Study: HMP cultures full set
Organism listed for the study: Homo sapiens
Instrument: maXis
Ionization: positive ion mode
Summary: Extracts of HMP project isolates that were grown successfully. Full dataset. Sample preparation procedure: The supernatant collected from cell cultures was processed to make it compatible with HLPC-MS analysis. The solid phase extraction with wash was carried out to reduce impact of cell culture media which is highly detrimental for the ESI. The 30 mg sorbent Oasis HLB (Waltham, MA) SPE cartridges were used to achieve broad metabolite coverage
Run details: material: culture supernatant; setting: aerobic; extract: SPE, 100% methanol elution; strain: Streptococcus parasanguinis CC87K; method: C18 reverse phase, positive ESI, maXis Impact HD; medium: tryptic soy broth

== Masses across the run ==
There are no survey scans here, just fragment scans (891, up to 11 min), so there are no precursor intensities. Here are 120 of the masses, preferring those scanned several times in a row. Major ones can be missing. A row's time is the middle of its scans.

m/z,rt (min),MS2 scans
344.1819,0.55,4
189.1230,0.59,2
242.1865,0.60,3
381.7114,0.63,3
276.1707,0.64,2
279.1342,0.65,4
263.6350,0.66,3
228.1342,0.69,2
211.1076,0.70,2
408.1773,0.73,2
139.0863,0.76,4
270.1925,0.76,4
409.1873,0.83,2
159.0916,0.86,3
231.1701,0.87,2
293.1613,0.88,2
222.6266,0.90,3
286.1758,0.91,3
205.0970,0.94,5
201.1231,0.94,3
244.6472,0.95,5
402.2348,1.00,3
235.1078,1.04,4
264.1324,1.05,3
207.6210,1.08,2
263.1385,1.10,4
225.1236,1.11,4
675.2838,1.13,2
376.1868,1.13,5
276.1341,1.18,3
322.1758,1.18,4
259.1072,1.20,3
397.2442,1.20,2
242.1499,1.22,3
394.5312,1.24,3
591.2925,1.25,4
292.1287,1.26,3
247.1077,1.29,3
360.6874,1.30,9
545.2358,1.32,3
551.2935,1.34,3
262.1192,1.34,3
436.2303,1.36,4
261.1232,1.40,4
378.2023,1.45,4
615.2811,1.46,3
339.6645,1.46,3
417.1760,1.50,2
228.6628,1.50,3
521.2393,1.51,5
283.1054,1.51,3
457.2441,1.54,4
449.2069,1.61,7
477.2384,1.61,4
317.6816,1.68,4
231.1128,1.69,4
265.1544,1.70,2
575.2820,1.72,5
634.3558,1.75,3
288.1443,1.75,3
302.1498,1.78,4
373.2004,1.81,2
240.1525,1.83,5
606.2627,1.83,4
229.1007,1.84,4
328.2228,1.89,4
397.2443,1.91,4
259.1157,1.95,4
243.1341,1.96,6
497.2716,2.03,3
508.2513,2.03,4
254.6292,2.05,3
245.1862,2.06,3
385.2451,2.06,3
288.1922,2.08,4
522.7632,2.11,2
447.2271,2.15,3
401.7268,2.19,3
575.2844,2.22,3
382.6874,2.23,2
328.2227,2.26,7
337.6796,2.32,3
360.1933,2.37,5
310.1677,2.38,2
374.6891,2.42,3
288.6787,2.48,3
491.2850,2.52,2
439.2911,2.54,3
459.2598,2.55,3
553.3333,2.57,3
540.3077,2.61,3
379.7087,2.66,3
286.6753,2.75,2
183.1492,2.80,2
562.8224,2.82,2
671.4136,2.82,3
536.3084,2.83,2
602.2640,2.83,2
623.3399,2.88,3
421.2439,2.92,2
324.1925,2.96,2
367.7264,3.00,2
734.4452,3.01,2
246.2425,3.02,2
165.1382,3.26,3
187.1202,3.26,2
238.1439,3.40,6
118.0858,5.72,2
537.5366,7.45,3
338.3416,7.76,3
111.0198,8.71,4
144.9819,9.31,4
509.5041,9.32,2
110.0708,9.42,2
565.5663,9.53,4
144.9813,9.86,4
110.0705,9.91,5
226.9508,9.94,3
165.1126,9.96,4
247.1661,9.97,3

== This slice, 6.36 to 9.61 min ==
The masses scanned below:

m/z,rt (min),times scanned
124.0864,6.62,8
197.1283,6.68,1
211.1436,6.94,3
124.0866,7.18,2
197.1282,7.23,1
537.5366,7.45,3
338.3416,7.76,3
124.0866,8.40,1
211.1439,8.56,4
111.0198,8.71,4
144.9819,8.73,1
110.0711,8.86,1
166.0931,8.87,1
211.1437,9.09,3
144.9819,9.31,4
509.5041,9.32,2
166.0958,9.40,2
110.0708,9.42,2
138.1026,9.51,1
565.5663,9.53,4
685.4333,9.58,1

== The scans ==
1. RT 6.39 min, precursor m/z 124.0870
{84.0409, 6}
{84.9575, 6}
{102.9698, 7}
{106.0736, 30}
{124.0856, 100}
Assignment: Ion C6H10N3+, likely [M+H]+ of C6H9N3; structure open.

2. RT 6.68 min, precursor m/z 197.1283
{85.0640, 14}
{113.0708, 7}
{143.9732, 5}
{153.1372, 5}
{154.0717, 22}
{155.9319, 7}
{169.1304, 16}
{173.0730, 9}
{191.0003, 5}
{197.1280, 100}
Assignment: Ion C10H17N2O2+, likely [M+H]+ of C10H16N2O2; structure open.

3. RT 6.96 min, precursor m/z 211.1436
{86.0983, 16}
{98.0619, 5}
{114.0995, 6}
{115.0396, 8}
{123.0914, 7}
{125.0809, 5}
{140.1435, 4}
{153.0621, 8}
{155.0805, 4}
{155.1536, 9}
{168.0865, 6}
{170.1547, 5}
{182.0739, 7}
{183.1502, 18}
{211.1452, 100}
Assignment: Ion C11H19N2O2+, likely [M+H]+ of C11H18N2O2; structure open.

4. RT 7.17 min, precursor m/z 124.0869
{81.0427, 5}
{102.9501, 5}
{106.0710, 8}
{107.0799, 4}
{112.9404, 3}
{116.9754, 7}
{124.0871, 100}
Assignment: Ion C6H10N3+, likely [M+H]+ of C6H9N3; structure open.

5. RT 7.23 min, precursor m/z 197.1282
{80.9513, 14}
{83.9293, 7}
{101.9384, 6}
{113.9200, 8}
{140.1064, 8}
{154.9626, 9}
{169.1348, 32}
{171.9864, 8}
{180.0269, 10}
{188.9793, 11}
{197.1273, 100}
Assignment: Ion C10H17N2O2+, likely [M+H]+ of C10H16N2O2; structure open.

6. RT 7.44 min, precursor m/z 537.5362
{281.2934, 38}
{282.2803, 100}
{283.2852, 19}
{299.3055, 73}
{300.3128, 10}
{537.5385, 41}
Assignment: [M+H]+ of C34H68N2O2; a weak lead is N-[2-(hexadecanoylamino)ethyl]hexadecanamide, CCCCCCCCCCCCCCCC(=O)NCCNC(=O)CCCCCCCCCCCCCCC or something close to it. Class: Fatty Acyls.
Fragment ions: 281.2934 C18H37N2+; 282.2803 C18H36NO+; 299.3055 C18H39N2O+; 537.5385 precursor

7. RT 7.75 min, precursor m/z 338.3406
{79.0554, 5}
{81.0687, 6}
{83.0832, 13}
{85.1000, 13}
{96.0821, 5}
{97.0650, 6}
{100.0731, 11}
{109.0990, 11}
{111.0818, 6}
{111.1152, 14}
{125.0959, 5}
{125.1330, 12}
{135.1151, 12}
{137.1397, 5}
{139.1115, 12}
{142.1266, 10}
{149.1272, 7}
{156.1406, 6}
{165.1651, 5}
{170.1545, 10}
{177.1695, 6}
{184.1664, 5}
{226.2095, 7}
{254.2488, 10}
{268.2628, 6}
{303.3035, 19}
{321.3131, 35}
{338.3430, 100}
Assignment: Probably FA 22:1 amide, C22H43NO, as [M+H]+.

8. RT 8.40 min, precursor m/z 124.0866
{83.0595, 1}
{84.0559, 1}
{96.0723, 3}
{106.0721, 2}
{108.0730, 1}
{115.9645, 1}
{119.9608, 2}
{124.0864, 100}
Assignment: Ion formula probably C6H10N3+.

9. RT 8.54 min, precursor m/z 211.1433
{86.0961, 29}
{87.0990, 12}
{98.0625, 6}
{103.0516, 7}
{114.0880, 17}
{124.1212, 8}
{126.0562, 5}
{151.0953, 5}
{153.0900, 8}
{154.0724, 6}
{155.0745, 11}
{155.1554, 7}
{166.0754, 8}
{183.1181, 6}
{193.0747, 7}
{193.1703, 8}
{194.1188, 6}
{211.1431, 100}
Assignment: Ion formula probably C11H19N2O2+.

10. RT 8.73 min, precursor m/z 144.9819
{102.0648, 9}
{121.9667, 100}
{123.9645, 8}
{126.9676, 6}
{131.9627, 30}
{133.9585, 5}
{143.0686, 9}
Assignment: Likely inorganic or metal-containing ion.

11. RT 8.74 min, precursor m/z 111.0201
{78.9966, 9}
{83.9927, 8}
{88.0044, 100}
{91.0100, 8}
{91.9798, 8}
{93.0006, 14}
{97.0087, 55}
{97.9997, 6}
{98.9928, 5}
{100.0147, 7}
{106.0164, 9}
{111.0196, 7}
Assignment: Ion formula probably C2H8O3P+. This scan alone may not settle the call. Some main peaks are unassigned, so the spectrum may be mixed.

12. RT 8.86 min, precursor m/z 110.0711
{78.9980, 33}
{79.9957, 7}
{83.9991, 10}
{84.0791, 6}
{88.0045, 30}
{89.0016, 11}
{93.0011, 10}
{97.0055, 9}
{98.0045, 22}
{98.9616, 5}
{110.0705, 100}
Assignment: The ion is C5H8N3+. This scan alone may not settle the call.

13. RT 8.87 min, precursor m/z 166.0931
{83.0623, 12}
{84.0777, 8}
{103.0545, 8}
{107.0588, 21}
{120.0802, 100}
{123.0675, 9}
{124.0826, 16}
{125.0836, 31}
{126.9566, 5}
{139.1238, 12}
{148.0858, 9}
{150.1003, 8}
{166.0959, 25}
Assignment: Mass differences fit C2H2O to 124.0826. No confident formula. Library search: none.

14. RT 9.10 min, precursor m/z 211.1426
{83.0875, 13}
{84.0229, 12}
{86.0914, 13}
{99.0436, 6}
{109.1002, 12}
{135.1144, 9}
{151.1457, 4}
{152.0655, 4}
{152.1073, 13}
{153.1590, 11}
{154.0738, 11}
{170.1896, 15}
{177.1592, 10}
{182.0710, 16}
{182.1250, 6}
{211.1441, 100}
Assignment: The ion is C11H19N2O2+. This scan alone may not settle the call.

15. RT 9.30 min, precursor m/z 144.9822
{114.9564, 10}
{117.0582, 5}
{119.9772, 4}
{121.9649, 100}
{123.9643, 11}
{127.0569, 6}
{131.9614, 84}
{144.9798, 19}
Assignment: Likely inorganic or metal-containing ion.

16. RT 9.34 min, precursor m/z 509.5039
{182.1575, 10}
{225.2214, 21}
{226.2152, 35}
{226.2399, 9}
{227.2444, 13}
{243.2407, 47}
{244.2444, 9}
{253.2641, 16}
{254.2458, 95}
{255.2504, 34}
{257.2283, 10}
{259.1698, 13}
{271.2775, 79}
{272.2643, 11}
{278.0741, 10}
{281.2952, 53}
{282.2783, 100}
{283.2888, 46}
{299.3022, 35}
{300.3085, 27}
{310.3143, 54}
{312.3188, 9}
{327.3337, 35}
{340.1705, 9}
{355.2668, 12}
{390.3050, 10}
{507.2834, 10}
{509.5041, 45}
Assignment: Ion C32H65N2O2+, likely [M+H]+ of C32H64N2O2; structure open. Class: Fatty Acyls. This scan alone may not settle the call.
Ranked candidates for C32H64N2O2 [M+H]+: 0.45 N-[2-(tetradecanoylamino)ethyl]hexadecanamide, CCCCCCCCCCCCCCCC(=O)NCCNC(=O)CCCCCCCCCCCCC; 0.55 not listed
Fragment ions: 225.2214 C15H29O+; 226.2152 C14H28NO+; 243.2407 C14H31N2O+; 253.2641 C16H33N2+; 254.2458 C16H32NO+; 281.2952 C18H37N2+; 282.2783 C18H36NO+; 327.3337 C20H43N2O+ (loss of C12H22O); 509.5041 precursor

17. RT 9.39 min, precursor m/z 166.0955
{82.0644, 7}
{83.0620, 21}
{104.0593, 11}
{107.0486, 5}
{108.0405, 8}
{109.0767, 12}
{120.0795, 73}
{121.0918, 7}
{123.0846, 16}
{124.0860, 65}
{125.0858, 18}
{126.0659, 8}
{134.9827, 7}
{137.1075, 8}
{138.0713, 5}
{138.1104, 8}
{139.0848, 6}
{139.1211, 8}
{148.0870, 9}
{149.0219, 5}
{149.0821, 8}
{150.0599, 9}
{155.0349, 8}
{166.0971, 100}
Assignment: No confident formula. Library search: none.

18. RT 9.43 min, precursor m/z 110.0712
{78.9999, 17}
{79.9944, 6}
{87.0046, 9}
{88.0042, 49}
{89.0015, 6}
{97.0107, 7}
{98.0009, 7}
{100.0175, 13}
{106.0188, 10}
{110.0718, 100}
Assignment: The ion is C5H8N3+. This scan alone may not settle the call.

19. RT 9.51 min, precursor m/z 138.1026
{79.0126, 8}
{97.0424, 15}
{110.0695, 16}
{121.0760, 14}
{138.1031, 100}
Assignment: The ion is C7H12N3+. This scan alone may not settle the call.

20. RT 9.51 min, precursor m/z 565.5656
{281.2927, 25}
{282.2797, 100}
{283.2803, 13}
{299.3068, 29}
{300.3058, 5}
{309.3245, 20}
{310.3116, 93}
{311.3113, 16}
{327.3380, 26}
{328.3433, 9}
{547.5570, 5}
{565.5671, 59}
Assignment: Likely N-[2-(hexadecanoylamino)ethyl]octadecanamide, CCCCCCCCCCCCCCCCCC(=O)NCCNC(=O)CCCCCCCCCCCCCCC or a close isomer (C36H72N2O2, [M+H]+).
Fragment ions: 281.2927 C18H37N2+; 282.2797 C18H36NO+; 299.3068 C18H39N2O+; 309.3245 C20H41N2+; 310.3116 C20H40NO+; 327.3380 C20H43N2O+; 547.5570 C36H71N2O+ (loss of H2O); 565.5671 precursor

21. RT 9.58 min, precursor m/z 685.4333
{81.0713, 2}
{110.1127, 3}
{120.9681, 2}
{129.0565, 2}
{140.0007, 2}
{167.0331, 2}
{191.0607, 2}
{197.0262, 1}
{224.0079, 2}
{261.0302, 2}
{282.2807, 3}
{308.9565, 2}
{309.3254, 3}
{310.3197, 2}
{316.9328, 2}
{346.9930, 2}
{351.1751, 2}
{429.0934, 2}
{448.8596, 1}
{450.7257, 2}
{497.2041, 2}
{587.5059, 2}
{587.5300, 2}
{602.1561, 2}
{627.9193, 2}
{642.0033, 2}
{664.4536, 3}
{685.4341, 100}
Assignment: Ion formula probably C42H63NaO4P+. This scan alone may not settle the call.

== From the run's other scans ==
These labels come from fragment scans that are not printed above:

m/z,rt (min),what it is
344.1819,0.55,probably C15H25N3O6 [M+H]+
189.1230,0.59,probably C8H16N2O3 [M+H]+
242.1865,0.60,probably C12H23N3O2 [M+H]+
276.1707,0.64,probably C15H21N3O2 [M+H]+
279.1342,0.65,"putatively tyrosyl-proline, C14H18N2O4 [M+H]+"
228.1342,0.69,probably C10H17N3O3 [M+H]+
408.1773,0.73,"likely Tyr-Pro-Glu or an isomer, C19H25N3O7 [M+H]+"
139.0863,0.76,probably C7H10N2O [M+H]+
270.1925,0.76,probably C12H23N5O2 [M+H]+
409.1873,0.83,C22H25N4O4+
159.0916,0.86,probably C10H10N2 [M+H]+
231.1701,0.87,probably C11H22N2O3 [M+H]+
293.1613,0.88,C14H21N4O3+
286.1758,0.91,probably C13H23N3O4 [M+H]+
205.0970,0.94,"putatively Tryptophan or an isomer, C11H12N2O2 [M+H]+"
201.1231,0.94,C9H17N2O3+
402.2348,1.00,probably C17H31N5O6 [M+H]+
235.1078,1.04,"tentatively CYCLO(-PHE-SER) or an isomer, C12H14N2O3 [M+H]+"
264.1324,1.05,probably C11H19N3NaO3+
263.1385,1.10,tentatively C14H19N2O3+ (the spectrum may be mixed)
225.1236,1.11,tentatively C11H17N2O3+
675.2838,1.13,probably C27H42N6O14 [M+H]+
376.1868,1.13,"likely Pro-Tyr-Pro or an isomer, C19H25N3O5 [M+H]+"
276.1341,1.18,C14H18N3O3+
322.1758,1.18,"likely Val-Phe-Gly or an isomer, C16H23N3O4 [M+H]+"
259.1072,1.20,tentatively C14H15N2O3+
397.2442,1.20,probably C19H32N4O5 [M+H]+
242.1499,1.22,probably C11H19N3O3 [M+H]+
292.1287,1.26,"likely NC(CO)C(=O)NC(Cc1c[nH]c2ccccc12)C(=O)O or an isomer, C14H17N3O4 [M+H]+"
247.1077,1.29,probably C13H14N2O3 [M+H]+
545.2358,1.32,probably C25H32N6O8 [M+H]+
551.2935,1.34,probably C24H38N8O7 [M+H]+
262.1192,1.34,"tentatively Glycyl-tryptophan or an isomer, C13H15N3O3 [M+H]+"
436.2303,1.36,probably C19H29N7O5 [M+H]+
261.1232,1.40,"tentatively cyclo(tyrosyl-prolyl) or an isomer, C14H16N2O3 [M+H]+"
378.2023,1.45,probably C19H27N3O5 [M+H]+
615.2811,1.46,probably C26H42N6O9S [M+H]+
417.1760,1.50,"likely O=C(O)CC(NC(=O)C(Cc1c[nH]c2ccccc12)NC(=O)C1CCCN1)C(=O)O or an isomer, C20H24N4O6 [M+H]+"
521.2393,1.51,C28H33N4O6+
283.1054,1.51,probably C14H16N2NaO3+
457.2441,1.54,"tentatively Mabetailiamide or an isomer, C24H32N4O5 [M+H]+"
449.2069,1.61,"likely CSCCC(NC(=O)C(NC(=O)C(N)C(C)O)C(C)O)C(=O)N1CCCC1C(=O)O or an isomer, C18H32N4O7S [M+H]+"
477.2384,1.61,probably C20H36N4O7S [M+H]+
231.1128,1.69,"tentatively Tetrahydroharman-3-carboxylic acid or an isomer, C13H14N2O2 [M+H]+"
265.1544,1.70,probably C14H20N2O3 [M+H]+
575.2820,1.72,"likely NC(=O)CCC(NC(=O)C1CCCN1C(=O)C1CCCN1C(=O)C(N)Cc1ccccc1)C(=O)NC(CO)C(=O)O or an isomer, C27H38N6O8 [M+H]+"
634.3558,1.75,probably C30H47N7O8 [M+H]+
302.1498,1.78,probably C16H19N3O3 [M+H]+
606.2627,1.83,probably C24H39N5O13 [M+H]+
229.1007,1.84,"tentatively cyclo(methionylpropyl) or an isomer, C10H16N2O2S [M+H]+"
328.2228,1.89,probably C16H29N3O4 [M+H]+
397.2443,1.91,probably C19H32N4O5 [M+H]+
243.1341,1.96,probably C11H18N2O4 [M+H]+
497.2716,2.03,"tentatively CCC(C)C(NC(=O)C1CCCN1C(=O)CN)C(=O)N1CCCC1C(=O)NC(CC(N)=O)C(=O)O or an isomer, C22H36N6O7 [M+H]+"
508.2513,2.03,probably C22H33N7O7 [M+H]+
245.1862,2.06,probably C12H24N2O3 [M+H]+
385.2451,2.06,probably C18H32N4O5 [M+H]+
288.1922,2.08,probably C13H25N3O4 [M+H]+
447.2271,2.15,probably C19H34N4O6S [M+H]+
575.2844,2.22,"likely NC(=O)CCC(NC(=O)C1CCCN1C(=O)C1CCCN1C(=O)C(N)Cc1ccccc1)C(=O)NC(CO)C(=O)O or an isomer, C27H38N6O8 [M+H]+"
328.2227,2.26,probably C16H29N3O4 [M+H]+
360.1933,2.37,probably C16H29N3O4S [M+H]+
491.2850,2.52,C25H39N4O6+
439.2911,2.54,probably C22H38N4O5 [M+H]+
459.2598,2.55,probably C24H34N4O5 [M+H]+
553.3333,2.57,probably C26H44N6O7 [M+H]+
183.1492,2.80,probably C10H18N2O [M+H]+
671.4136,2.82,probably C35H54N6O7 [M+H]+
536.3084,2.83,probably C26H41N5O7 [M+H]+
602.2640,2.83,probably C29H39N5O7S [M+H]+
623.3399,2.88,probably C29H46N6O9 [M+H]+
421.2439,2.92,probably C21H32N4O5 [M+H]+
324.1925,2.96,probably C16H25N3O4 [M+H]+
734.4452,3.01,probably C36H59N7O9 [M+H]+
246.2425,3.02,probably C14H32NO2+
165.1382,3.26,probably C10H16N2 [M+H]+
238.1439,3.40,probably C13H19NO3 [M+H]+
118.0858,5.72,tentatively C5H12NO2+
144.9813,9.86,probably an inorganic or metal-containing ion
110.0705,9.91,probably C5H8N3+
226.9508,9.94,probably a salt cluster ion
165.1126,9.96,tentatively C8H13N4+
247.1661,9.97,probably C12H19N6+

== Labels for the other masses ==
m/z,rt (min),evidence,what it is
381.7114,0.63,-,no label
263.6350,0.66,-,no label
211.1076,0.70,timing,probably [M+H-NH3]+ of the molecule that gives 228.1342 (C10H17N3O3)
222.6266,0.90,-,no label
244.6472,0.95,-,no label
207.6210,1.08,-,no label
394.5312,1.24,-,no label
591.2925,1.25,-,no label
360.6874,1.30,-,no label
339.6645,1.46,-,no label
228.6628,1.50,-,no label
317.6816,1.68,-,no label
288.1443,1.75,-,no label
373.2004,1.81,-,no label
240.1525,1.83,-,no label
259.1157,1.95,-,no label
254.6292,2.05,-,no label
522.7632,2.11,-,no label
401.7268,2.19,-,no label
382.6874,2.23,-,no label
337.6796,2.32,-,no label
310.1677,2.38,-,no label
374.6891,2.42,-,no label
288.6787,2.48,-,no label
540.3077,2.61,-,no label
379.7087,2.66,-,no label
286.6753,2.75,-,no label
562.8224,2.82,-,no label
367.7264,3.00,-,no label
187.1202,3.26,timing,probably [M+Na]+ of the molecule that gives 165.1382 (C10H16N2)
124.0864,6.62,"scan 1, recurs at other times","probably C6H9N3 [M+H]+ (perhaps background, or a peak's tail)"
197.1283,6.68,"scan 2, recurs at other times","probably C10H16N2O2 [M+H]+ (perhaps background, or a peak's tail)"
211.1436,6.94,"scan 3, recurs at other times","probably C11H18N2O2 [M+H]+ (perhaps background, or a peak's tail)"
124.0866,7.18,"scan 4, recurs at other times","probably C6H9N3 [M+H]+ (perhaps background, or a peak's tail)"
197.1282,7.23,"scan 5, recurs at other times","probably C10H16N2O2 [M+H]+ (perhaps background, or a peak's tail)"
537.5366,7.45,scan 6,"tentatively N-[2-(hexadecanoylamino)ethyl]hexadecanamide or an isomer, C34H68N2O2 [M+H]+, usually a lab contaminant"
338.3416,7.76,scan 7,"likely FA 22:1 amide, C22H43NO [M+H]+, usually a lab contaminant"
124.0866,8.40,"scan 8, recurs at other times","tentatively C6H10N3+ (perhaps background, or a peak's tail)"
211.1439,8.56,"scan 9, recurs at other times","tentatively C11H19N2O2+ (perhaps background, or a peak's tail)"
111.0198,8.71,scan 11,tentatively C2H8O3P+ (the spectrum may be mixed)
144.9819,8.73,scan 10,probably an inorganic or metal-containing ion
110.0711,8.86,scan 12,probably C5H8N3+
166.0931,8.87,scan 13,no label
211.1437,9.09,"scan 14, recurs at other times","probably C11H19N2O2+ (perhaps background, or a peak's tail)"
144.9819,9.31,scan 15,probably an inorganic or metal-containing ion
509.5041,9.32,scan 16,probably C32H64N2O2 [M+H]+
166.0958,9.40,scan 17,no label
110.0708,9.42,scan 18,probably C5H8N3+
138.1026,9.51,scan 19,probably C7H12N3+
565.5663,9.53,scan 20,"likely N-[2-(hexadecanoylamino)ethyl]octadecanamide or an isomer, C36H72N2O2 [M+H]+, usually a lab contaminant"
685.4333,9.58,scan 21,tentatively C42H63NaO4P+

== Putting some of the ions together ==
- At 0.69 min, 2 masses probably come from one molecule, C10H17N3O3: 228.1342 [M+H]+ and 211.1076 [M+H-NH3]+.
- At 3.26 min, 2 masses probably come from one molecule, C10H16N2: 165.1382 [M+H]+ and 187.1202 [M+Na]+.